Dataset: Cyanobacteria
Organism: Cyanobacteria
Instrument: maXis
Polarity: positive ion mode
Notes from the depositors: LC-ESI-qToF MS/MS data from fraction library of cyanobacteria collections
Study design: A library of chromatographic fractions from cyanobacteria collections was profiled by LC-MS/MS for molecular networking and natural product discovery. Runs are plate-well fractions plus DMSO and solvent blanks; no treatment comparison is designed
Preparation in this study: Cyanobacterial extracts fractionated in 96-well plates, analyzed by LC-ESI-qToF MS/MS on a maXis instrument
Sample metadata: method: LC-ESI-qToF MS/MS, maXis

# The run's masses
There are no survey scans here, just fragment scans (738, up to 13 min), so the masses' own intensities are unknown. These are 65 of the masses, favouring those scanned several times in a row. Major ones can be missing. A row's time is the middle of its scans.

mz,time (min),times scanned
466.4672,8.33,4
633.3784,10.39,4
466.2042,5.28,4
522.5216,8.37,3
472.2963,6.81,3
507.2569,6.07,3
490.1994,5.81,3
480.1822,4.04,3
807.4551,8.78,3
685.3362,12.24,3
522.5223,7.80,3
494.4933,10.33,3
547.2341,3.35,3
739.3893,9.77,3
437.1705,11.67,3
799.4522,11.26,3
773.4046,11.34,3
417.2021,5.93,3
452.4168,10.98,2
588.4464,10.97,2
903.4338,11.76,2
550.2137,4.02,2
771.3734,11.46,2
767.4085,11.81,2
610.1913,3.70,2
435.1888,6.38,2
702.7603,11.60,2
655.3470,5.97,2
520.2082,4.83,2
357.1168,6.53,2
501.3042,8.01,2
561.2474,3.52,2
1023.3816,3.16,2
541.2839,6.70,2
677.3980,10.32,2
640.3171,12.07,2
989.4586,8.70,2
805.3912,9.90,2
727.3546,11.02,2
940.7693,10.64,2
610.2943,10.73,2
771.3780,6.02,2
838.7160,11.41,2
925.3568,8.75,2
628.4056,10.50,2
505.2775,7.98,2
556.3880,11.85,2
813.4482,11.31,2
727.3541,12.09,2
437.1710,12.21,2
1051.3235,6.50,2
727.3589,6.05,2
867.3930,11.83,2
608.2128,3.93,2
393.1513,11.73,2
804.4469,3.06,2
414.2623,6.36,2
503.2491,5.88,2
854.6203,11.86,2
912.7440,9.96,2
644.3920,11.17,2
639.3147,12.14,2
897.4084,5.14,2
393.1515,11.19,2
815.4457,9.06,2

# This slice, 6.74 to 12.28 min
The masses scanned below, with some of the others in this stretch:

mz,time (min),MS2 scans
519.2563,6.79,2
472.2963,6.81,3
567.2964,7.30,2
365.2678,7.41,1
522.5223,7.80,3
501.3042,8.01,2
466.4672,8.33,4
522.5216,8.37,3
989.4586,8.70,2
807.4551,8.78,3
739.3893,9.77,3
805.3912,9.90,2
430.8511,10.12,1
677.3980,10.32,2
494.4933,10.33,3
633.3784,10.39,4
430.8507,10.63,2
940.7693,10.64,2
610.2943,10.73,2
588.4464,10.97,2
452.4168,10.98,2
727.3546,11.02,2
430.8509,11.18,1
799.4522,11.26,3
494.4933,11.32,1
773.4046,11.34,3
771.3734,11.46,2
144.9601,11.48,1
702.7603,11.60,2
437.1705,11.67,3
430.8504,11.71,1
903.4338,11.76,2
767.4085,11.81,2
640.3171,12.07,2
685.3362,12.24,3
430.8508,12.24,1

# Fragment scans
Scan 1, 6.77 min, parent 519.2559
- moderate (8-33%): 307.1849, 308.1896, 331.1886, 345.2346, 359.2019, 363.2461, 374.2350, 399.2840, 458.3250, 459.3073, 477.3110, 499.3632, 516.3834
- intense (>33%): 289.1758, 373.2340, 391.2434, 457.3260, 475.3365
Ion formula probably C28H39O9+. Another ion of the same compound would help confirm this.

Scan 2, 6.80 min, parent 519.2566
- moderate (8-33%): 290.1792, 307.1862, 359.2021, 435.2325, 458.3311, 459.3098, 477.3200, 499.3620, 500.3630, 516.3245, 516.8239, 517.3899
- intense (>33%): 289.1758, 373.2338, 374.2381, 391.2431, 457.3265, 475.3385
Ion formula probably C28H39O9+. Another ion of the same compound would help confirm this.

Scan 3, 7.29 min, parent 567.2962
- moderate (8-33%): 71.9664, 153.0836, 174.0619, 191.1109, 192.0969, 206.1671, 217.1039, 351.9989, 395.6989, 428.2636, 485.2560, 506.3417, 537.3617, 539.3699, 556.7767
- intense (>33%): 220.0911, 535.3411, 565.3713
Ion formula probably C34H39N4O4+. A better scan would help confirm this.

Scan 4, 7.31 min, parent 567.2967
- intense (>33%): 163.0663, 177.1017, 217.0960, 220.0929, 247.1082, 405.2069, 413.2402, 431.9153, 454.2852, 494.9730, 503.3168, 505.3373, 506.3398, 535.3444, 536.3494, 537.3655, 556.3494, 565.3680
Ion formula probably C34H39N4O4+. A better scan would help confirm this.

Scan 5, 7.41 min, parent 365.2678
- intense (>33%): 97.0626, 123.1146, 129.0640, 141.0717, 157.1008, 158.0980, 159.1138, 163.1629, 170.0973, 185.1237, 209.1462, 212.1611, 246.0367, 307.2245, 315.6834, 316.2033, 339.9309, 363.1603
Ion formula probably C22H37O4+. A better scan would help confirm this.

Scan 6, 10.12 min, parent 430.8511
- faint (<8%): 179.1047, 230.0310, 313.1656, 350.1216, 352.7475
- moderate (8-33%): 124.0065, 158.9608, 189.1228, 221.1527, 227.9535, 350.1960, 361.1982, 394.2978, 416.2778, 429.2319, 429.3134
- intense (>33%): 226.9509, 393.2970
Reads as inorganic or metal-containing ion. A better scan would help confirm this. Confidence 0.75.

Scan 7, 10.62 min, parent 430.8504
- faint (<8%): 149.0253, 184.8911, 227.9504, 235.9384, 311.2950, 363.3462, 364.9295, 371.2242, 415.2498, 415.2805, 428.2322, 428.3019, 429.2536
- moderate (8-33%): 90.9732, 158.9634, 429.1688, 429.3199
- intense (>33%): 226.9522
Reads as inorganic or metal-containing ion. A better scan would help confirm this. Confidence 0.72.

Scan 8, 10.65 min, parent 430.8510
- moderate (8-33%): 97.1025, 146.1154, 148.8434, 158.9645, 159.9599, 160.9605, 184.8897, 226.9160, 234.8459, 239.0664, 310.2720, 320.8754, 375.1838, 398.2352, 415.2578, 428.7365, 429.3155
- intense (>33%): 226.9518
Reads as inorganic or metal-containing ion. A better scan would help confirm this. Confidence 0.74.

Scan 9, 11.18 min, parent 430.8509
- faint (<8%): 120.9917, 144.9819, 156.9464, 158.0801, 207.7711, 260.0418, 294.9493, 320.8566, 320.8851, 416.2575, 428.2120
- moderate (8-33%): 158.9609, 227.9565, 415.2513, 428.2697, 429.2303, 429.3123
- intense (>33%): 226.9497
Reads as inorganic or metal-containing ion. Confidence 0.80.

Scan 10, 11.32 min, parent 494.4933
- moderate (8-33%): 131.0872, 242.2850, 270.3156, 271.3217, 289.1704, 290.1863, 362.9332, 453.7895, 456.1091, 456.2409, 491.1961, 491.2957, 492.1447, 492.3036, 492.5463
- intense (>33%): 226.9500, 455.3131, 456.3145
Ion formula probably C32H64NO2+. This spectrum alone may not be enough to confirm it.

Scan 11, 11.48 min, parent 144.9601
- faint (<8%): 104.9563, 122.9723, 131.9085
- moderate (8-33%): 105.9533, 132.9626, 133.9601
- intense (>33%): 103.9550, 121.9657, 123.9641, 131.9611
Reads as inorganic or metal-containing ion. Confidence 0.80.

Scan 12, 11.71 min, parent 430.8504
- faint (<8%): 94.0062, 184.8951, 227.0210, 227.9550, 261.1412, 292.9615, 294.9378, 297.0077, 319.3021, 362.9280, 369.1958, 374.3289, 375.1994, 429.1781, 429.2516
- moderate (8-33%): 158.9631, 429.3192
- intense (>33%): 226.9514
Reads as inorganic or metal-containing ion. Confidence 0.80.

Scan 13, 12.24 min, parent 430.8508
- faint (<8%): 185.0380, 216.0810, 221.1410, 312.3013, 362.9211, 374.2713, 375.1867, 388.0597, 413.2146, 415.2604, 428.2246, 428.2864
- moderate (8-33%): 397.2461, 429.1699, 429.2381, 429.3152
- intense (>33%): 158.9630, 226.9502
Reads as inorganic or metal-containing ion. Confidence 0.80.

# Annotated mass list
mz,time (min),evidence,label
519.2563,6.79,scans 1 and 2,tentatively C28H39O9+
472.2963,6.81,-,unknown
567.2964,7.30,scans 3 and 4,tentatively C34H39N4O4+
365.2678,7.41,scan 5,tentatively C22H37O4+
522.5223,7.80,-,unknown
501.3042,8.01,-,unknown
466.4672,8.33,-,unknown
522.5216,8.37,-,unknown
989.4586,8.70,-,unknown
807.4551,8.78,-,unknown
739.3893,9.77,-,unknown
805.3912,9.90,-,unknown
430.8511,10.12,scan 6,probably an inorganic or metal-containing ion
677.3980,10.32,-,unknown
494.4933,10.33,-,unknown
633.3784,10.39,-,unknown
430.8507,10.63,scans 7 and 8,probably an inorganic or metal-containing ion
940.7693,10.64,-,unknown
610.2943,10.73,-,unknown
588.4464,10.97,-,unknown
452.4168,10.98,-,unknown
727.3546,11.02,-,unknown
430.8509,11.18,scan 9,probably an inorganic or metal-containing ion
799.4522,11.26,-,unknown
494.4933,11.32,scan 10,tentatively C32H64NO2+
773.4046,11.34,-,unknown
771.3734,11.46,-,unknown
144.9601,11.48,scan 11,probably an inorganic or metal-containing ion
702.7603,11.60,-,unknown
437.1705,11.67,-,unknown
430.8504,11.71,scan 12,probably an inorganic or metal-containing ion
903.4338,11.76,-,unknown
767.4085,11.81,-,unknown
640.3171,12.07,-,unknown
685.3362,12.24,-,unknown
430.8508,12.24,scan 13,probably an inorganic or metal-containing ion